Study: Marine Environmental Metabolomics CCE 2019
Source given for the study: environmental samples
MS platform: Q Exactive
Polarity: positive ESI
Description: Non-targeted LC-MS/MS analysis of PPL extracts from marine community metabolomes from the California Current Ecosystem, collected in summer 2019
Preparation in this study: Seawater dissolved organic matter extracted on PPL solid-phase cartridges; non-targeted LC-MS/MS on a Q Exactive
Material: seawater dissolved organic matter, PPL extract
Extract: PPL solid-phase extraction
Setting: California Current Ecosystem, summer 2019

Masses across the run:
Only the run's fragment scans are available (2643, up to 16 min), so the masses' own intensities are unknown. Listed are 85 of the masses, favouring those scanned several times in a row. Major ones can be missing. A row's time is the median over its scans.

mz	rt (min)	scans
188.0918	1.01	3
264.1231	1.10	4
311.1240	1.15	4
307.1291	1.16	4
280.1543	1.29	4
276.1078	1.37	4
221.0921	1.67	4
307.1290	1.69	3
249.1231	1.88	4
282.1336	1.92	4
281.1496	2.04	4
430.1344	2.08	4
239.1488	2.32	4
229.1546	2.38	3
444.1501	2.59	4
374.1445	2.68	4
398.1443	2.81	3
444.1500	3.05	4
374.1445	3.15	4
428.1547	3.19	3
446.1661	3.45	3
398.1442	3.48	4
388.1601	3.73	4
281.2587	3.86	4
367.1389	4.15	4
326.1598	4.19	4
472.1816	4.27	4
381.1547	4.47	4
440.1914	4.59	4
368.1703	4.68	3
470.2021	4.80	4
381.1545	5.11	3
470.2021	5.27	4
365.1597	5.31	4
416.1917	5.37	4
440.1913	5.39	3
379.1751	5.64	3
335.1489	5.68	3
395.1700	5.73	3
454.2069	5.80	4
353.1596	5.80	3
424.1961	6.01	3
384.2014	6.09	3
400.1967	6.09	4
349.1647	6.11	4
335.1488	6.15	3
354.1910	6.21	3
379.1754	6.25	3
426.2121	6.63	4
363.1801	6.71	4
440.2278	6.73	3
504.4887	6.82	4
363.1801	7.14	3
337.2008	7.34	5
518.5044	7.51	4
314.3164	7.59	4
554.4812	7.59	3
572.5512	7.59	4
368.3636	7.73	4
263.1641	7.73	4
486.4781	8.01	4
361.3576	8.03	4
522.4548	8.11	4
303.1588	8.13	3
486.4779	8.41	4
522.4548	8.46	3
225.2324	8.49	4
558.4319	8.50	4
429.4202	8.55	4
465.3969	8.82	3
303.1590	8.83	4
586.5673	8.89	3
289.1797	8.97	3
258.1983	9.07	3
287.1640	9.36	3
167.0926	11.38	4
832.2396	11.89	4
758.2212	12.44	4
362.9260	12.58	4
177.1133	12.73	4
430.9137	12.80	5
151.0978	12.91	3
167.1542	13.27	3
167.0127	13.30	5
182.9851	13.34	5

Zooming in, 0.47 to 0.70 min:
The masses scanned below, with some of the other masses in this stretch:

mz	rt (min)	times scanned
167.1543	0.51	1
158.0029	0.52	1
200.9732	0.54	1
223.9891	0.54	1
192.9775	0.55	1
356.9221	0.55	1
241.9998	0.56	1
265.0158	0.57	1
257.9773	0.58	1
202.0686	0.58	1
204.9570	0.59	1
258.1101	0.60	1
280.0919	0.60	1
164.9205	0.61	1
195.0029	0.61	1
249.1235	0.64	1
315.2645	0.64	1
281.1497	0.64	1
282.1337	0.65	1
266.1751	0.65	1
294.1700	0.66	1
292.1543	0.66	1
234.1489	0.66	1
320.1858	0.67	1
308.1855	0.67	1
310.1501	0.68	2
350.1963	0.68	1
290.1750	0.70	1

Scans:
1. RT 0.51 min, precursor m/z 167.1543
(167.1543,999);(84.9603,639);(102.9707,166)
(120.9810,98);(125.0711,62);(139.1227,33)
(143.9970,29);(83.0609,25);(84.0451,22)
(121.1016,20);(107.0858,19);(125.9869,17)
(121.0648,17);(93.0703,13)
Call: Likely inorganic or metal-containing ion. A better scan would help confirm this. Confidence 0.78.

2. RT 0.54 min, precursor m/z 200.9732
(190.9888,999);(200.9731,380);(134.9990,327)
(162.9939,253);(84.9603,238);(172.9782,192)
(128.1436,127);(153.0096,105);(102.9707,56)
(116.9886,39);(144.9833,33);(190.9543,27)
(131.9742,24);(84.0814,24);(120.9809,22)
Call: Reads as calcium adduct ion (CaC8H3NO3+). Confidence 0.93.

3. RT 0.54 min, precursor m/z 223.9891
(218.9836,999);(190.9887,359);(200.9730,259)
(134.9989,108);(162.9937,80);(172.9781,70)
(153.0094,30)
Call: Likely metal adduct ion. Confidence 0.58.

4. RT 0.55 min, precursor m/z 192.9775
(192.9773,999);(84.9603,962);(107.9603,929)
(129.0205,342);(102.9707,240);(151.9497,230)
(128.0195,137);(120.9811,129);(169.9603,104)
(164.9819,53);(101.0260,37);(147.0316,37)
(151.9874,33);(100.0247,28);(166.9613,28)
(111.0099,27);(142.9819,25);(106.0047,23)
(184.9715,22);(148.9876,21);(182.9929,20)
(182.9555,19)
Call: Reads as calcium adduct ion (CaC3H4N3O3Na+). Confidence 0.76.

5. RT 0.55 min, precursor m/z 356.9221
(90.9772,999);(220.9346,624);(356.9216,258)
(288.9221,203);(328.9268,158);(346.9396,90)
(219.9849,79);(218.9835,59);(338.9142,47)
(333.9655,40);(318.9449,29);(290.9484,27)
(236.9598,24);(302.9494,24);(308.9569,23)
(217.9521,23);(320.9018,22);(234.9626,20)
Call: Likely inorganic or metal-containing ion. Confidence 0.80.

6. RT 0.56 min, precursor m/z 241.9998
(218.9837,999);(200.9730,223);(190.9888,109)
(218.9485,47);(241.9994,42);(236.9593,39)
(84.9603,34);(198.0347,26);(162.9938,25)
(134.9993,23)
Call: Likely inorganic or metal-containing ion. Confidence 0.80.

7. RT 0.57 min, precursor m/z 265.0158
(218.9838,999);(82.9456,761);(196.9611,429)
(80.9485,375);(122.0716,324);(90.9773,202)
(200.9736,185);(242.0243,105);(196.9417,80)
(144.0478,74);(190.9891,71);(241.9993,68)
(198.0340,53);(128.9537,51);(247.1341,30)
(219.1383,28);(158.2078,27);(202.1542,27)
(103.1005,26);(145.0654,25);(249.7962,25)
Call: Likely inorganic or metal-containing ion. Confidence 0.80.

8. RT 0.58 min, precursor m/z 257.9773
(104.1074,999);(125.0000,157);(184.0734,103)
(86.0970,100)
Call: Likely inorganic or metal-containing ion. A better scan would help confirm this. Confidence 0.78.

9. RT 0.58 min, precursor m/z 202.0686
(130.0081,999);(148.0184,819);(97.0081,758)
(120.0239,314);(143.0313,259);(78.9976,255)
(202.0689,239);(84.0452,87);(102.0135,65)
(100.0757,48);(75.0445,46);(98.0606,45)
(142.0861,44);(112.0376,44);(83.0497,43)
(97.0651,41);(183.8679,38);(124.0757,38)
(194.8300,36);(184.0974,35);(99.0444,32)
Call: The ion is C6H13NNaO5+. A better scan would help confirm this. Much of the strong signal is not assigned to this ion.

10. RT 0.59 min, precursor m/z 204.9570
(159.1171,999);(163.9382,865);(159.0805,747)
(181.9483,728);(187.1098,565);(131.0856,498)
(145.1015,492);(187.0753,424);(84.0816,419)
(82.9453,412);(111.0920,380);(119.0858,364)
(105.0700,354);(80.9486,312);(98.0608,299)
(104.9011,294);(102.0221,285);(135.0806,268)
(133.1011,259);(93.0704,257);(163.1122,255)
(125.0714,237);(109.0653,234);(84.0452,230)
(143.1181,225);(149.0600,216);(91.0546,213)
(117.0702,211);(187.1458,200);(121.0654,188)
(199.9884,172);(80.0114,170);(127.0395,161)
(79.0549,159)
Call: Likely inorganic or metal-containing ion. A better scan would help confirm this. Confidence 0.78.

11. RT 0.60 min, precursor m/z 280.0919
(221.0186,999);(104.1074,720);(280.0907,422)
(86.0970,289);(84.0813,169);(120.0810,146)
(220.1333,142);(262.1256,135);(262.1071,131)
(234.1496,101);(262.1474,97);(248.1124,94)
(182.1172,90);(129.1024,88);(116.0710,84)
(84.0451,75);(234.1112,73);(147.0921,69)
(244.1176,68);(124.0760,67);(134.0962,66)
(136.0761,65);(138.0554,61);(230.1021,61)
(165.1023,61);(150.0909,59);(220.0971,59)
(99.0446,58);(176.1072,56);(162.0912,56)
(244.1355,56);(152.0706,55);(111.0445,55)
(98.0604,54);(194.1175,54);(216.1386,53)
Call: [M+Na]+ of C8H20NO6P; best candidate, uncertain: Glycero-3-phosphocholine, C[N+](C)(C)CCOP(=O)([O-])OCC(O)CO. Confidence 0.61.
Annotated peaks: 280.0907 C8H20NNaO6P+ (precursor); 221.0186 C5H11NaO6P+ (loss of C3H9N); 152.0706 C8H10NO2+; 138.0554 C7H8NO2+; 136.0761 C8H10NO+; 124.0760 C7H10NO+; 120.0810 C8H10N+; 116.0710 C5H10NO2+; 111.0445 C6H7O2+; 104.1074 C5H14NO+; 99.0446 C5H7O2+; 98.0604 C5H8NO+; 86.0970 C5H12N+; 84.0813 C5H10N+; 84.0451 C4H6NO+
Chance of each structure for C8H20NO6P [M+Na]+: Glycero-3-phosphocholine, C[N+](C)(C)CCOP(=O)([O-])OCC(O)CO, p=0.61; beta-glycerylphosphocholine, C[N+](C)(C)CCOP(=O)([O-])OC(CO)CO, p=0.11; other, p=0.28

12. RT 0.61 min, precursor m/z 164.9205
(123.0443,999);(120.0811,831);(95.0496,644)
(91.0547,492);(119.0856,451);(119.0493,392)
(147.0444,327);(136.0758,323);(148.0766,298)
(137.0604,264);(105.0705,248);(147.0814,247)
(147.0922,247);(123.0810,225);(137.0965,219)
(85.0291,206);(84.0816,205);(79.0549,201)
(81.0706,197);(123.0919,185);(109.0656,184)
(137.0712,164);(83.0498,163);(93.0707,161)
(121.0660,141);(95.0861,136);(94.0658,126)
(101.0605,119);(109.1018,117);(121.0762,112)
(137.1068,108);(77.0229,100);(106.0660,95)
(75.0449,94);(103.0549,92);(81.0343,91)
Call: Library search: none. No confident formula.

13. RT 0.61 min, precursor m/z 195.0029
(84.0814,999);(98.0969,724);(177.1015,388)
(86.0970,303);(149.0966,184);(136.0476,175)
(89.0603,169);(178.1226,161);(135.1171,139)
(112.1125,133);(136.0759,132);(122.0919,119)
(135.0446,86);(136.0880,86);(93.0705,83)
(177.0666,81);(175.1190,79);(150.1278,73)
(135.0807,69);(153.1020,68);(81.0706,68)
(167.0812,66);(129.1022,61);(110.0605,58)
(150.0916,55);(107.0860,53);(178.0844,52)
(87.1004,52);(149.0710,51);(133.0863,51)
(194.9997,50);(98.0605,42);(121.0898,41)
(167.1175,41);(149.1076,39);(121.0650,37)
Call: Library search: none. No confident formula.

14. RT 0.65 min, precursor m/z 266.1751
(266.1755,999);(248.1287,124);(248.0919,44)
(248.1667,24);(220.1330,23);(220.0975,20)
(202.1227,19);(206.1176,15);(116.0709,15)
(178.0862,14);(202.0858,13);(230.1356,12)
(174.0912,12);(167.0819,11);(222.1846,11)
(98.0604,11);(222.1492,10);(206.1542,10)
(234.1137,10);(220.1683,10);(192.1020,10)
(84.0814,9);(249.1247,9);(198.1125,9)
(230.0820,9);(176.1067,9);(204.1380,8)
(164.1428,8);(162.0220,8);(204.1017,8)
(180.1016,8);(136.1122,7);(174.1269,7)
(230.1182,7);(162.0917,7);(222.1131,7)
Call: Tentative composition C15H24NO3+.

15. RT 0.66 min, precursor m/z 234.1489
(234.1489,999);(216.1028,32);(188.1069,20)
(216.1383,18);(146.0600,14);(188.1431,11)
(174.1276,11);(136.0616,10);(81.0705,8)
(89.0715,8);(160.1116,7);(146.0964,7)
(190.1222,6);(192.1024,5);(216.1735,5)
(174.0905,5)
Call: The ion is C14H20NO2+. Confidence 0.93.
Annotated peaks: 234.1489 C14H20NO2+ (precursor); 216.1383 C14H18NO+ (loss of H2O); 192.1024 C11H14NO2+ (loss of C3H6); 188.1431 C13H18N+ (loss of CH2O2); 188.1069 C12H14NO+ (loss of C2H6O); 174.1276 C12H16N+ (loss of C2H4O2); 160.1116 C11H14N+ (loss of C3H6O2); 146.0964 C10H12N+ (loss of C4H8O2); 146.0600 C9H8NO+ (loss of C5H12O); 81.0705 C6H9+

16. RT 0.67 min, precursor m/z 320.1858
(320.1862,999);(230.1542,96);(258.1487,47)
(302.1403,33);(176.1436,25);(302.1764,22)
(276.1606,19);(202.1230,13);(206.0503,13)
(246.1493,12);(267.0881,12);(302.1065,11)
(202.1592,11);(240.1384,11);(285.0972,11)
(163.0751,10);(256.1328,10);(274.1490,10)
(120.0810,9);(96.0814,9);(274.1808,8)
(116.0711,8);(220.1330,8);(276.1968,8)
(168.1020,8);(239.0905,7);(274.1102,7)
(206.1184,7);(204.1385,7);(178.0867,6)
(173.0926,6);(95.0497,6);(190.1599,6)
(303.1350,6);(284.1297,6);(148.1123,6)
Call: Tentative composition C18H26NO4+. Confidence 0.85.
Annotated peaks: 320.1862 C18H26NO4+ (precursor); 302.1764 C18H24NO3+ (loss of H2O); 276.1968 C17H26NO2+ (loss of CO2); 276.1606 C16H22NO3+ (loss of C2H4O); 274.1808 C17H24NO2+ (loss of CH2O2); 258.1487 C16H20NO2+ (loss of C2H6O2); 246.1493 C15H20NO2+ (loss of C3H6O2); 240.1384 C16H18NO+; 230.1542 C15H20NO+ (loss of C3H6O3); 220.1330 C13H18NO2+; 206.1184 C12H16NO2+; 204.1385 C13H18NO+; 202.1592 C14H20N+; 202.1230 C13H16NO+; 190.1599 C13H20N+; 178.0867 C10H12NO2+; 176.1436 C12H18N+; 168.1020 C9H14NO2+; 163.0751 C10H11O2+; 148.1123 C10H14N+; 120.0810 C8H10N+; 116.0711 C5H10NO2+; 96.0814 C6H10N+; 95.0497 C6H7O+

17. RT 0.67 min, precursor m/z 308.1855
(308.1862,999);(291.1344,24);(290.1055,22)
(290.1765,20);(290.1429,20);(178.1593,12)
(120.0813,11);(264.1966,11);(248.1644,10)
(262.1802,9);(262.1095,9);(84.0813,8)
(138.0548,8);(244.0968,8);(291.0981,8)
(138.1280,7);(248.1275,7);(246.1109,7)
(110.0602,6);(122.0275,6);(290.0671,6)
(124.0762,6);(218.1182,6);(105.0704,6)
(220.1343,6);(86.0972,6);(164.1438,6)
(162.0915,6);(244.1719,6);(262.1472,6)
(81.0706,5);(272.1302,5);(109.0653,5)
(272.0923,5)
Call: Tentative composition C17H26NO4+. Confidence 0.76.
Annotated peaks: 308.1862 C17H26NO4+ (precursor); 290.1765 C17H24NO3+ (loss of H2O); 264.1966 C16H26NO2+ (loss of CO2); 262.1802 C16H24NO2+ (loss of CH2O2); 248.1644 C15H22NO2+ (loss of C2H4O2); 220.1343 C13H18NO2+ (loss of C4H8O2); 218.1182 C13H16NO2+ (loss of C4H10O2); 178.1593 C12H20N+; 164.1438 C11H18N+; 162.0915 C10H12NO+; 138.1280 C9H16N+; 138.0548 C7H8NO2+; 124.0762 C7H10NO+; 120.0813 C8H10N+; 110.0602 C6H8NO+; 109.0653 C7H9O+; 105.0704 C8H9+; 86.0972 C5H12N+; 84.0813 C5H10N+; 81.0706 C6H9+

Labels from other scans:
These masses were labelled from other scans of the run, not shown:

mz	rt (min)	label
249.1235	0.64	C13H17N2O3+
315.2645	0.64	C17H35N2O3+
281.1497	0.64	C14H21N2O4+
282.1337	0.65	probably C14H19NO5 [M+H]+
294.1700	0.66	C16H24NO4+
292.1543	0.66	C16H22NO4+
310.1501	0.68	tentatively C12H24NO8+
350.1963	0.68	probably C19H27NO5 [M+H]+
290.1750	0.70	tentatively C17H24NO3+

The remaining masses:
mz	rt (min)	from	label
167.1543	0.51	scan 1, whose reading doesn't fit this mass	no label
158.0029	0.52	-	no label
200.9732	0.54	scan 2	probably a calcium adduct ion
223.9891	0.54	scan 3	probably a metal adduct ion
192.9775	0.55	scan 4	probably a calcium adduct ion
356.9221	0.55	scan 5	probably an inorganic or metal-containing ion
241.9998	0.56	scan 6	probably an inorganic or metal-containing ion
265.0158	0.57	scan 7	probably an inorganic or metal-containing ion
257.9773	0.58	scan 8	probably an inorganic or metal-containing ion
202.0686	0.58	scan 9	probably C6H13NNaO5+ (the spectrum may be mixed)
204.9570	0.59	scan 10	probably an inorganic or metal-containing ion
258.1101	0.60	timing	probably [M+H]+ of the molecule that gives 280.0919 (tentatively Glycero-3-phosphocholine)
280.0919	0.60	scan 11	tentatively Glycero-3-phosphocholine, C8H20NO6P [M+Na]+
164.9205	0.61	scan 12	no label
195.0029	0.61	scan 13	no label
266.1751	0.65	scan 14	tentatively C15H24NO3+
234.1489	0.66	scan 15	C14H20NO2+
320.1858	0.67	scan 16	tentatively C18H26NO4+
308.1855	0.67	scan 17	tentatively C17H26NO4+

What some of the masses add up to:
- At 0.60 min, 2 masses probably come from one molecule, tentatively Glycero-3-phosphocholine (C8H20NO6P): 280.0919 [M+Na]+ and 258.1101 [M+H]+.